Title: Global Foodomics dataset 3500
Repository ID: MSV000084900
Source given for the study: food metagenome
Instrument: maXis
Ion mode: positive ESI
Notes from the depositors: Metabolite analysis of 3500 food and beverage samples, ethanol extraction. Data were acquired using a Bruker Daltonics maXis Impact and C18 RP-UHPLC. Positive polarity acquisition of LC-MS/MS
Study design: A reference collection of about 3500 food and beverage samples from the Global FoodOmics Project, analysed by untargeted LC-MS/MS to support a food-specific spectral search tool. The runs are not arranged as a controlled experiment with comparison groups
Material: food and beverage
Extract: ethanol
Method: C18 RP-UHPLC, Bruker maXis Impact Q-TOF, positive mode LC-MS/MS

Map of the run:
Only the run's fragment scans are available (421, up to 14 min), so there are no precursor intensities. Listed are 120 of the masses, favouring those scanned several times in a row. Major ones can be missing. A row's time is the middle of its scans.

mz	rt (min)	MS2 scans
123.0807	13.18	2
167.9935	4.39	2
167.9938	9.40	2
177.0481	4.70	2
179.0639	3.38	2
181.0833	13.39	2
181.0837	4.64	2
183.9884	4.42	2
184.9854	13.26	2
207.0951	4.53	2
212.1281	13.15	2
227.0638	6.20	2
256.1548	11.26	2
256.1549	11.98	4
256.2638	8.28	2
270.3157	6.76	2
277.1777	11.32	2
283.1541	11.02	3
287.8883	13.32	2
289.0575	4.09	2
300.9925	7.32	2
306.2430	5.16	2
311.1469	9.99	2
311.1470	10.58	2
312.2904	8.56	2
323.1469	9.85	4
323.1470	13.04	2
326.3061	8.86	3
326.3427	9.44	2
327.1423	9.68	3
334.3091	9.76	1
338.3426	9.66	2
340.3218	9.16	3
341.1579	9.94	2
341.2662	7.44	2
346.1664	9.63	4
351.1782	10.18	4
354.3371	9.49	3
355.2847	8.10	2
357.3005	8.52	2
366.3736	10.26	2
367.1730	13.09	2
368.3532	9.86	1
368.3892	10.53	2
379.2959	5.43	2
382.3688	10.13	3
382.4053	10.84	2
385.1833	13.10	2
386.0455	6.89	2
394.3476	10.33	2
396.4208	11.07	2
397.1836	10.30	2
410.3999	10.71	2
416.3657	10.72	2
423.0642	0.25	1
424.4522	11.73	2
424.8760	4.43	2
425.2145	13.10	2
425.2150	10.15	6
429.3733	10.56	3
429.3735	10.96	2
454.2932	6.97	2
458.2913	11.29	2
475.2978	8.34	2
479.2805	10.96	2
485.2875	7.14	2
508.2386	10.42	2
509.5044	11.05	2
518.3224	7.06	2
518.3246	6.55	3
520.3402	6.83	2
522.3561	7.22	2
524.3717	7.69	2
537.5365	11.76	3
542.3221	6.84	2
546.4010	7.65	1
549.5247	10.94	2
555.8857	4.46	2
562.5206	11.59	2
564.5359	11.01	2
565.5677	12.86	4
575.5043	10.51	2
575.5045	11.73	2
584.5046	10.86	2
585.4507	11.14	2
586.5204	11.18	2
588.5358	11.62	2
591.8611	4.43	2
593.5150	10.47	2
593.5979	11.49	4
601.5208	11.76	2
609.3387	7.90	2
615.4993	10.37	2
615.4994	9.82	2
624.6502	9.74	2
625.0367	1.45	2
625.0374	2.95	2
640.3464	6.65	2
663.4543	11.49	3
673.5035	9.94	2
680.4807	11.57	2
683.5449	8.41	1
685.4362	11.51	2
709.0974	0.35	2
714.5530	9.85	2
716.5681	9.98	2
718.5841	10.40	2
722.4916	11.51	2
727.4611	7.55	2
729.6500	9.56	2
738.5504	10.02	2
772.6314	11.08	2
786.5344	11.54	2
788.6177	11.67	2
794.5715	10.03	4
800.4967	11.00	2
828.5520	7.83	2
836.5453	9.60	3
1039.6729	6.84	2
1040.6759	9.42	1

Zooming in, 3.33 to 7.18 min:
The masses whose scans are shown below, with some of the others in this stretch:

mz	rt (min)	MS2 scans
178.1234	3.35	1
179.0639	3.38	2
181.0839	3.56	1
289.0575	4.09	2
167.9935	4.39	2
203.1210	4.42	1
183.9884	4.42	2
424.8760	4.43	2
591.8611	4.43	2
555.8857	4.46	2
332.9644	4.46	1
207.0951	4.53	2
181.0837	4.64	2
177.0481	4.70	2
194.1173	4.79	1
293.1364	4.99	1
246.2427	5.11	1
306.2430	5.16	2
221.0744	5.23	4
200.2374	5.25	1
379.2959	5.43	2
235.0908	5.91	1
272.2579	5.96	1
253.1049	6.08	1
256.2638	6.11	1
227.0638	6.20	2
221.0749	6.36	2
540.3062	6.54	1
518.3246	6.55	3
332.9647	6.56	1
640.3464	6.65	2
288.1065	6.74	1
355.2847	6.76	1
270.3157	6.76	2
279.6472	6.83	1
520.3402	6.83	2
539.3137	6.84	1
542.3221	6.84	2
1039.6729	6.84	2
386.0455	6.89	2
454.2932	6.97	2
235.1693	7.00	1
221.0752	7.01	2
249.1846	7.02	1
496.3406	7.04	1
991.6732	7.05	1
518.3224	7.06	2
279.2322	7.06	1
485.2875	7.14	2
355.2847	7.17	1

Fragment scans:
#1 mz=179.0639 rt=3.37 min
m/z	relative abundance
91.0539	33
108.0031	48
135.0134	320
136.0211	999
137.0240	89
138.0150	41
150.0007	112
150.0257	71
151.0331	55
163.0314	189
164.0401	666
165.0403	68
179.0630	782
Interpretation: [M+H]+ of C9H10N2S; best candidate, uncertain: N,N-dimethyl-1,3-benzothiazol-2-amine, CN(C)c1nc2ccccc2s1. Confidence 0.67.
Chance of each structure for C9H10N2S [M+H]+: N,N-dimethyl-1,3-benzothiazol-2-amine, CN(C)c1nc2ccccc2s1 (0.67); not listed (0.33)
Fragment ions: 179.0630 precursor; 164.0401 C8H8N2S+•; 151.0331 C7H7N2S+ loss of C2H4; 136.0211 C7H6NS+ loss of C2H5N; 135.0134 C7H5NS+•

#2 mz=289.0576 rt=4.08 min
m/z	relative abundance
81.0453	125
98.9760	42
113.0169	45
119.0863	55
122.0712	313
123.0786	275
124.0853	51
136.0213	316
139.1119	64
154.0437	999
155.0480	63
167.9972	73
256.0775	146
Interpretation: [M+H]+ of C13H12N4S2, probably Cc1ncc(CSc2nc3ccccc3s2)c(N)n1. Confidence 0.74. Class: Benzothiazoles.
Chance of each structure for C13H12N4S2 [M+H]+: Cc1ncc(CSc2nc3ccccc3s2)c(N)n1 (0.74); not listed (0.26)
Fragment ions: 256.0775 C13H12N4S+•; 154.0437 C6H8N3S+ from *SCc1cnc(C)nc1N; 136.0213 C7H6NS+ from *c1nc2ccccc2s1; 122.0712 C6H8N3+ from *Cc1cnc(C)nc1N; 119.0863 C9H11+; 113.0169 C4H5N2S+; 81.0453 C4H5N2+

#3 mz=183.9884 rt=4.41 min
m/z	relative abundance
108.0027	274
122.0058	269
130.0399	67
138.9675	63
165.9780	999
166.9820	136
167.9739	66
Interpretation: [M+H]+ of C7H5NOS2; best candidate, uncertain: 2-hydroxysulfanyl-1,3-benzothiazole, OSc1nc2ccccc2s1. Confidence 0.60.
Chance of each structure for C7H5NOS2 [M+H]+: 2-hydroxysulfanyl-1,3-benzothiazole, OSc1nc2ccccc2s1 (0.60); not listed (0.40)
Fragment ions: 165.9780 C7H4NS2+ loss of H2O; 122.0058 C6H4NS+ loss of CH2OS; 108.0027 C6H4S+•

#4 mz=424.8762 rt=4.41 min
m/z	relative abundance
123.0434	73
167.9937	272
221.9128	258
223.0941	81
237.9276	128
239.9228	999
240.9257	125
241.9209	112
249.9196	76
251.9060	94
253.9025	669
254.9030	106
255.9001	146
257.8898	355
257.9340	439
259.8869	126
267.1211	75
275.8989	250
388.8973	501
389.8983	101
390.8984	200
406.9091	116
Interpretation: Likely inorganic or metal-containing ion. Confidence 0.80.

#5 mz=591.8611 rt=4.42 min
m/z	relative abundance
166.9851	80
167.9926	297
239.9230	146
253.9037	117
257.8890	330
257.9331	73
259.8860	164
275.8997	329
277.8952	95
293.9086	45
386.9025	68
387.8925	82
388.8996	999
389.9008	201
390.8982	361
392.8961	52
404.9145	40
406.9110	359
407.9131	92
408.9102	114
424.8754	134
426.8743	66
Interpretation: Likely inorganic or metal-containing ion. Confidence 0.80.

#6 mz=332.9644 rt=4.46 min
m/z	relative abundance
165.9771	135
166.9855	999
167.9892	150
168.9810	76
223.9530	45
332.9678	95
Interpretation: Likely inorganic or metal-containing ion. Confidence 0.80.

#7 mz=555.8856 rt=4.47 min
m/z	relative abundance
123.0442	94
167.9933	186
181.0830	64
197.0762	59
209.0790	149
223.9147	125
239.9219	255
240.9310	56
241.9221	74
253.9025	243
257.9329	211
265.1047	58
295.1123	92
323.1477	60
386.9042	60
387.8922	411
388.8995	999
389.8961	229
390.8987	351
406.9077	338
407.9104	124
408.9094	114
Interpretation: Likely inorganic or metal-containing ion. Confidence 0.80.

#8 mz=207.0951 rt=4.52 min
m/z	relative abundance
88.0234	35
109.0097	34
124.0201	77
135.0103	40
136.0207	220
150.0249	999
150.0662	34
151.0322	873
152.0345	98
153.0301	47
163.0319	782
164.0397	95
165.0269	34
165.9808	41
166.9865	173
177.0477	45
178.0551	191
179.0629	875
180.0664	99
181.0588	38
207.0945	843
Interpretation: [M+H]+ of C11H14N2S; best candidate, uncertain: N,N-diethyl-1,3-benzothiazol-2-amine, CCN(CC)c1nc2ccccc2s1. Confidence 0.66. Class: Benzothiazoles.
Chance of each structure for C11H14N2S [M+H]+: N,N-diethyl-1,3-benzothiazol-2-amine, CCN(CC)c1nc2ccccc2s1 (0.66); not listed (0.34)
Fragment ions: 207.0945 precursor; 179.0629 C9H11N2S+ loss of C2H4; 178.0551 C9H10N2S+•; 177.0477 C9H9N2S+ loss of C2H6; 163.0319 C8H7N2S+ loss of C3H8; 151.0322 C7H7N2S+ loss of C4H8; 150.0249 C7H6N2S+•; 136.0207 C7H6NS+ loss of C4H9N

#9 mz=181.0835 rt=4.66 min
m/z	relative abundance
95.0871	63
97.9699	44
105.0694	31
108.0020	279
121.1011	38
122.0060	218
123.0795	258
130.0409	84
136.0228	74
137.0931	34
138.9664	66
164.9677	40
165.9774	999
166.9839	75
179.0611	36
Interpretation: Best ion formula, uncertain: C8H14NaO3+. The call may need more than this one scan. Some main peaks are unassigned, so the spectrum may be mixed.

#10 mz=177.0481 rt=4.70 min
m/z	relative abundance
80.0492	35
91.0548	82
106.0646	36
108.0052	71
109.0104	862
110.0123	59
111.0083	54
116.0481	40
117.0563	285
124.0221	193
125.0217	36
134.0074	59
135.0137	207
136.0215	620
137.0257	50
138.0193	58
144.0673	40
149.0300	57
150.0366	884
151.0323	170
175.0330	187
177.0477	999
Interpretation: Ion formula C9H9N2S+; adduct and structure open. Confidence 0.93. Class: Benzothiazoles. Possibly formed in the source.
Fragment ions: 177.0477 precursor; 151.0323 C7H7N2S+ loss of C2H2; 150.0366 C8H8NS+ loss of HCN; 136.0215 C7H6NS+ loss of C2H3N; 135.0137 C7H5NS+•; 124.0221 C6H6NS+ loss of C3H3N; 109.0104 C6H5S+ loss of C3H4N2; 106.0646 C7H8N+ loss of C2HNS; 91.0548 C7H7+ loss of C2H2N2S

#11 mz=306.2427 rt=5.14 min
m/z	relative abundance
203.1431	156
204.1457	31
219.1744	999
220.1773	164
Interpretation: Ion formula C19H32NO2+; adduct and structure open. Confidence 1.00. Class: Benzene and substituted derivatives.
Fragment ions: 219.1744 C15H23O+ loss of C4H9NO; 203.1431 C14H19O+

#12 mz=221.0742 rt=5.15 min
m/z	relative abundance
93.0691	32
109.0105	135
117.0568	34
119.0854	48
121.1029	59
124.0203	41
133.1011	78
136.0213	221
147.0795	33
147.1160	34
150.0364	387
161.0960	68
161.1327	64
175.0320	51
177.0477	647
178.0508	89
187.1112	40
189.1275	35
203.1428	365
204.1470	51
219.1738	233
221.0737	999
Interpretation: [M+H]+ of C11H12N2OS, probably 2-(4-Morpholinyl)benzothiazole, c1ccc2sc(N3CCOCC3)nc2c1. Confidence 0.81. Class: Benzothiazoles.
Chance of each structure for C11H12N2OS [M+H]+: 2-(4-Morpholinyl)benzothiazole, c1ccc2sc(N3CCOCC3)nc2c1 (0.81); not listed (0.19)
Fragment ions: 221.0737 precursor; 177.0477 C9H9N2S+ loss of C2H4O; 175.0320 C9H7N2S+ loss of C2H6O; 161.0960 C11H13O+ loss of N2S; 150.0364 C8H8NS+ loss of C3H5NO; 147.0795 C10H11O+ loss of CH2N2S; 136.0213 C7H6NS+ from *c1nc2ccccc2s1; 133.1011 C10H13+ loss of CN2OS; 119.0854 C9H11+; 109.0105 C6H5S+; 93.0691 C7H9+

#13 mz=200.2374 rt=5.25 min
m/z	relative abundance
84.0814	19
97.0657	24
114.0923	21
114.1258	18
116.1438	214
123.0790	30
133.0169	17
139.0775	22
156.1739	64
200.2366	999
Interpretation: Ion formula C13H30N+; adduct and structure open. Confidence 0.99. Class: Organonitrogen compounds.
Fragment ions: 200.2366 precursor; 156.1739 C10H22N+ loss of C3H8; 116.1438 C7H18N+ loss of C6H12

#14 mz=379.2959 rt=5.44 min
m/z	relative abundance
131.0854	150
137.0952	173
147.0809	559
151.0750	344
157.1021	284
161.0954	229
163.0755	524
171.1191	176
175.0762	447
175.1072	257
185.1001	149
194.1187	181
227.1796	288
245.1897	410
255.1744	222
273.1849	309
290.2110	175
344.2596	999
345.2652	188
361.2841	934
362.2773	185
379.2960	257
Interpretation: Best ion formula, uncertain: C22H39N2O3+. Confidence 0.54.
Fragment ions: 379.2960 precursor; 361.2841 C22H37N2O2+ loss of H2O; 344.2596 C22H34NO2+ loss of H2O + NH3; 290.2110 C18H28NO2+ loss of C4H11NO; 245.1897 C17H25O+; 175.1072 C7H15N2O3+; 175.0762 C11H11O2+; 163.0755 C10H11O2+; 161.0954 C11H13O+; 157.1021 C12H13+; 151.0750 C9H11O2+; 147.0809 C10H11O+; 137.0952 C9H13O+; 131.0854 C10H11+

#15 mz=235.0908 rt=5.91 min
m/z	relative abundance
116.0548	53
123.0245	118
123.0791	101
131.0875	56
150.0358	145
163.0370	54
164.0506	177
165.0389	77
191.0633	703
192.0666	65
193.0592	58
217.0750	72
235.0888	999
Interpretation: C12H15N2OS+; most likely C12H14N2OS as [M+H]+. No structure assigned. Confidence 0.81.
Fragment ions: 235.0888 precursor; 191.0633 C10H11N2S+ loss of C2H4O

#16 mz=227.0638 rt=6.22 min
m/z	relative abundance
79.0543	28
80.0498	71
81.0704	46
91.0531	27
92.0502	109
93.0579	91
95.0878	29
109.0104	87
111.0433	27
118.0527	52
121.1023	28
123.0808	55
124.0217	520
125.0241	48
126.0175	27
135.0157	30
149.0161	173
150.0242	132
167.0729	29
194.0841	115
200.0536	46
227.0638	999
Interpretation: [M+H]+ of C13H10N2S; best candidate, uncertain: N-phenyl-1,3-benzothiazol-2-amine, c1ccc(Nc2nc3ccccc3s2)cc1. Confidence 0.54. Class: Benzothiazoles.
Chance of each structure for C13H10N2S [M+H]+: N-phenyl-1,3-benzothiazol-2-amine, c1ccc(Nc2nc3ccccc3s2)cc1 (0.54); not listed (0.46)
Fragment ions: 227.0638 precursor; 200.0536 C12H10NS+ loss of HCN; 194.0841 C13H10N2+•; 150.0242 C7H6N2S+•; 149.0161 C7H5N2S+ loss of C6H6; 124.0217 C6H6NS+; 118.0527 C7H6N2+•; 109.0104 C6H5S+; 93.0579 C6H7N+•; 92.0502 C6H6N+; 80.0498 C5H6N+; 79.0543 C6H7+

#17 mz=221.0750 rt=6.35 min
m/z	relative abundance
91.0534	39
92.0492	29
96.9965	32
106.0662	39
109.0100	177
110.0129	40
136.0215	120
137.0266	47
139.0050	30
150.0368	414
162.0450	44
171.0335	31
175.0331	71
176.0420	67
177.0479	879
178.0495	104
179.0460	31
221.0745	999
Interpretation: Likely 2-(4-Morpholinyl)benzothiazole, c1ccc2sc(N3CCOCC3)nc2c1 or a close isomer (C11H12N2OS, [M+H]+). Confidence 0.81. Class: Benzothiazoles.
Chance of each structure for C11H12N2OS [M+H]+: 2-(4-Morpholinyl)benzothiazole, c1ccc2sc(N3CCOCC3)nc2c1 (0.46); not listed (0.54)
Fragment ions: 221.0745 precursor; 177.0479 C9H9N2S+ loss of C2H4O; 175.0331 C9H7N2S+ loss of C2H6O; 150.0368 C8H8NS+ loss of C3H5NO; 136.0215 C7H6NS+ loss of C4H7NO; 109.0100 C6H5S+; 91.0534 C7H7+

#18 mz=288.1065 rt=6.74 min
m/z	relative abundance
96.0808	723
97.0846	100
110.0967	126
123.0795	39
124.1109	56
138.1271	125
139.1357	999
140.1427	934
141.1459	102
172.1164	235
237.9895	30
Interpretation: Small ions: 110.0967 C7H12N+, 96.0808 C6H10N+. Formula candidates: C16H18NO2S+ 0.29. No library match.

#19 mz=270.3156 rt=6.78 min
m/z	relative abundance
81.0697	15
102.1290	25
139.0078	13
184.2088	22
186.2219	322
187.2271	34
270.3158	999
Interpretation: Ion formula C18H40N+; adduct and structure open. Confidence 0.96. Class: Organonitrogen compounds. A better scan would help confirm this.
Fragment ions: 270.3158 precursor; 186.2219 C12H28N+ loss of C6H12

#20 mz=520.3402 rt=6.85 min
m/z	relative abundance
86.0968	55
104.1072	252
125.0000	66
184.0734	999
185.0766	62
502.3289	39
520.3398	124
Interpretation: Lipid: LPC 18:2 (C26H50NO7P, [M+H]+). The chain is known only by its carbons and double bonds.
Fragment ions: 520.3398 precursor; 184.0734 C5H15NO4P+; 125.0000 C2H6O4P+; 104.1072 C5H14NO+; 86.0968 C5H12N+

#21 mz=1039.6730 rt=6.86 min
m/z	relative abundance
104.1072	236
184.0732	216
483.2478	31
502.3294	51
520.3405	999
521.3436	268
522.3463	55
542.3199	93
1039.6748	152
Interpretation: Comes out with scan 20, and together they fit one molecule, C26H50NO7P, as [M+H]+ there and [2M+H]+ here. So this ion is probably C52H101N2O14P2+.

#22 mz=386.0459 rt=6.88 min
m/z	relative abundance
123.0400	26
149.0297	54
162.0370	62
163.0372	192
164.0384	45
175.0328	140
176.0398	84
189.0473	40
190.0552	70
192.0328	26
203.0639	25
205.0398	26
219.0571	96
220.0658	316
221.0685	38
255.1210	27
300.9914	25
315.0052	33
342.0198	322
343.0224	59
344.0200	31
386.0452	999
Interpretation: C18H16N3OS3+; most likely C18H15N3OS3 as [M+H]+. No structure assigned. Confidence 0.97. Class: Benzothiazoles.
Chance of each structure for C18H15N3OS3 [M+H]+: c1ccc2sc(Sc3ccc4nc(N5CCOCC5)sc4c3)nc2c1 (in silico) (0.11); c1ccc2sc(Sc3cc4c(N5CCOCC5)nccc4s3)nc2c1 (in silico) (0.03); not listed (0.86)
Fragment ions: 386.0452 precursor; 342.0198 C16H12N3S3+ loss of C2H4O; 300.9914 C14H9N2S3+ loss of C4H7NO; 220.0658 C11H12N2OS+•; 203.0639 C11H11N2S+; 190.0552 C10H10N2S+•; 189.0473 C10H9N2S+; 176.0398 C9H8N2S+•; 175.0328 C9H7N2S+; 162.0370 C9H8NS+; 149.0297 C8H7NS+•

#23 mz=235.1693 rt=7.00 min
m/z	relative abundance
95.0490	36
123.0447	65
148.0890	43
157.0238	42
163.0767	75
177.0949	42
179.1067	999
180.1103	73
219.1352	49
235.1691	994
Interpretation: C15H22O2, seen as [M+H]+; assigned to 3,5-Ditert-butyl-4-hydroxybenzaldehyde, CC(C)(C)c1cc(C=O)cc(C(C)(C)C)c1O. Confidence 0.90.
Chance of each structure for C15H22O2 [M+H]+: 3,5-Ditert-butyl-4-hydroxybenzaldehyde, CC(C)(C)c1cc(C=O)cc(C(C)(C)C)c1O (0.90); 3,5-Di-tert-butylsalicylaldehyde, CC(C)(C)c1cc(C=O)c(O)c(C(C)(C)C)c1 (0.05); not listed (0.05)
Fragment ions: 235.1691 precursor; 179.1067 C11H15O2+ from *c1cc(C=O)cc(C(C)(C)C)c1O

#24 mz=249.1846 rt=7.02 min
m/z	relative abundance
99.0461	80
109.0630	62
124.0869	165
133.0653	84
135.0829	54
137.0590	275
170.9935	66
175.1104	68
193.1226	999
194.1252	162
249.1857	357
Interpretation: Best ion formula, uncertain: C16H25O2+. The call may need more than this one scan. Confidence 0.58.
Chance of each structure for C16H24O2 [M+H]+: 3',5'-Bis(tert-butyl)-4'-hydroxyacetophenone, CC(=O)c1cc(C(C)(C)C)c(O)c(C(C)(C)C)c1 (0.23); not listed (0.77)
Fragment ions: 249.1857 precursor; 193.1226 C12H17O2+ loss of C4H8; 137.0590 C8H9O2+; 133.0653 C9H9O+

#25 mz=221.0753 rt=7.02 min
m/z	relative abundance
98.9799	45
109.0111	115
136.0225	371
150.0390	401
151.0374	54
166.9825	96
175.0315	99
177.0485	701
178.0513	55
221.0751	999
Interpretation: Best ion formula, uncertain: C11H13N2OS+. The call may need more than this one scan. Confidence 0.68.
Chance of each structure for C11H12N2OS [M+H]+: 2-(4-Morpholinyl)benzothiazole, c1ccc2sc(N3CCOCC3)nc2c1 (0.35); not listed (0.65)
Fragment ions: 221.0751 precursor; 177.0485 C9H9N2S+ loss of C2H4O; 175.0315 C9H7N2S+ loss of C2H6O; 136.0225 C7H6NS+ loss of C4H7NO; 109.0111 C6H5S+

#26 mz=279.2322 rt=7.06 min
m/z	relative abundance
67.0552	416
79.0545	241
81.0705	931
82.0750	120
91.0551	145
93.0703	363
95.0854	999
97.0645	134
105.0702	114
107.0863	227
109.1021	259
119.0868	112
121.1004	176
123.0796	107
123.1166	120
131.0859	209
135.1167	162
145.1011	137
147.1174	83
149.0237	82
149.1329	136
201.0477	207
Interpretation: Ion formula C18H31O2+; adduct and structure open. Confidence 1.00. Class: Fatty Acyls.
Fragment ions: 149.1329 C11H17+; 147.1174 C11H15+; 145.1011 C11H13+; 135.1167 C10H15+; 131.0859 C10H11+; 123.1166 C9H15+; 121.1004 C9H13+; 109.1021 C8H13+; 107.0863 C8H11+; 105.0702 C8H9+; 97.0645 C6H9O+; 95.0854 C7H11+; 93.0703 C7H9+; 91.0551 C7H7+; 81.0705 C6H9+; 79.0545 C6H7+; 67.0552 C5H7+

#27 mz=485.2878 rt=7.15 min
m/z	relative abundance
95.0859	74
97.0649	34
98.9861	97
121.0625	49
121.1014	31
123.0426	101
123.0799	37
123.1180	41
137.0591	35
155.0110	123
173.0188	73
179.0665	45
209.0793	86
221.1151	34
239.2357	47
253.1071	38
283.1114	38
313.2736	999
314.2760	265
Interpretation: Tentatively the lipid LPG 16:0 (C22H45O9P, [M+H]+). Confidence 0.54.
Fragment ions: 313.2736 C19H37O3+; 239.2357 C16H31O+; 155.0110 C3H8O5P+; 95.0859 C7H11+

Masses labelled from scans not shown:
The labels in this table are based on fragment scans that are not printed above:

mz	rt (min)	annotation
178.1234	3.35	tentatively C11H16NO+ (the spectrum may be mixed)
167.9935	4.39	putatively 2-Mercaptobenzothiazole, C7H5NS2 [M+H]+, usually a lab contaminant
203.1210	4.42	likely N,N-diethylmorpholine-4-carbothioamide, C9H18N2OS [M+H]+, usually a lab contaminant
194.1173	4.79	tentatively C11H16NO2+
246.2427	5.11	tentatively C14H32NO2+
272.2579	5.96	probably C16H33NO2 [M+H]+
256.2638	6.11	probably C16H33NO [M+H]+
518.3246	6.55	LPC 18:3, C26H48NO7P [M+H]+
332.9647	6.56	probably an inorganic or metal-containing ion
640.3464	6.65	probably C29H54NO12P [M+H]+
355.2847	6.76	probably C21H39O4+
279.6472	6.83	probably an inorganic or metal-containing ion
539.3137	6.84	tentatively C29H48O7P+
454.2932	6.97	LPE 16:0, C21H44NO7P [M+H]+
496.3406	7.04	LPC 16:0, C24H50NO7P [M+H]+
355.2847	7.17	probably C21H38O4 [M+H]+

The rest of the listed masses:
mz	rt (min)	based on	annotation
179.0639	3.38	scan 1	tentatively N,N-dimethyl-1,3-benzothiazol-2-amine, C9H10N2S [M+H]+, usually a lab contaminant
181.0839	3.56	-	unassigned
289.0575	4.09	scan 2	likely Cc1ncc(CSc2nc3ccccc3s2)c(N)n1, C13H12N4S2 [M+H]+
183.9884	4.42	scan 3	tentatively 2-hydroxysulfanyl-1,3-benzothiazole, C7H5NOS2 [M+H]+, usually a lab contaminant
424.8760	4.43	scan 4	probably an inorganic or metal-containing ion
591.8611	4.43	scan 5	probably an inorganic or metal-containing ion
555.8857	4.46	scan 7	probably an inorganic or metal-containing ion
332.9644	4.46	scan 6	probably an inorganic or metal-containing ion
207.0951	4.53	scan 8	tentatively N,N-diethyl-1,3-benzothiazol-2-amine, C11H14N2S [M+H]+, usually a lab contaminant
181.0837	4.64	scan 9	tentatively C8H14NaO3+ (the spectrum may be mixed)
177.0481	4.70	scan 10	C9H9N2S+
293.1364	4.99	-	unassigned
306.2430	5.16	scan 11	C19H32NO2+
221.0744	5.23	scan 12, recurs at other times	likely 2-(4-Morpholinyl)benzothiazole, C11H12N2OS [M+H]+, usually a lab contaminant (perhaps background, or a peak's tail)
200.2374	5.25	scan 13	C13H30N+
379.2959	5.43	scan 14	tentatively C22H39N2O3+
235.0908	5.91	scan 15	probably C12H14N2OS [M+H]+
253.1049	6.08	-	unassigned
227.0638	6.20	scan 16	tentatively N-phenyl-1,3-benzothiazol-2-amine, C13H10N2S [M+H]+, usually a lab contaminant
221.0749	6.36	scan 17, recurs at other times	likely 2-(4-Morpholinyl)benzothiazole or an isomer, C11H12N2OS [M+H]+, usually a lab contaminant (perhaps background, or a peak's tail)
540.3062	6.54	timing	probably [M+Na]+ of the molecule that gives 518.3246 (LPC 18:3)
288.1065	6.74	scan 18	unassigned
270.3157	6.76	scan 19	probably C18H40N+
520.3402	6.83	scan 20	LPC 18:2, C26H50NO7P [M+H]+
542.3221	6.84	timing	probably [M+Na]+ of the molecule that gives 520.3402 (LPC 18:2)
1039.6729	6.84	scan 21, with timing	probably [2M+H]+ of the molecule that gives 520.3402 (LPC 18:2)
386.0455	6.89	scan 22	probably C18H15N3OS3 [M+H]+
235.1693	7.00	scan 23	3,5-Ditert-butyl-4-hydroxybenzaldehyde, C15H22O2 [M+H]+, usually a lab contaminant
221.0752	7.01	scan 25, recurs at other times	tentatively C11H13N2OS+ (perhaps background, or a peak's tail)
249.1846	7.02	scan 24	tentatively C16H25O2+
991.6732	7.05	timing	probably [2M+H]+ of the molecule that gives 496.3406 (LPC 16:0)
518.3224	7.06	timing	probably [M+Na]+ of the molecule that gives 496.3406 (LPC 16:0)
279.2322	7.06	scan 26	C18H31O2+
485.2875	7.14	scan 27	tentatively LPG 16:0, C22H45O9P [M+H]+

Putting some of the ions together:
- At 6.55 min, 2 masses probably come from one molecule, LPC 18:3 (C26H48NO7P): 518.3246 [M+H]+ and 540.3062 [M+Na]+.
- At 6.83 min, 3 masses probably come from one molecule, LPC 18:2 (C26H50NO7P): 520.3402 [M+H]+, 542.3221 [M+Na]+ and 1039.6729 [2M+H]+.
- At 7.04 min, 3 masses probably come from one molecule, LPC 16:0 (C24H50NO7P): 496.3406 [M+H]+, 518.3224 [M+Na]+ and 991.6732 [2M+H]+.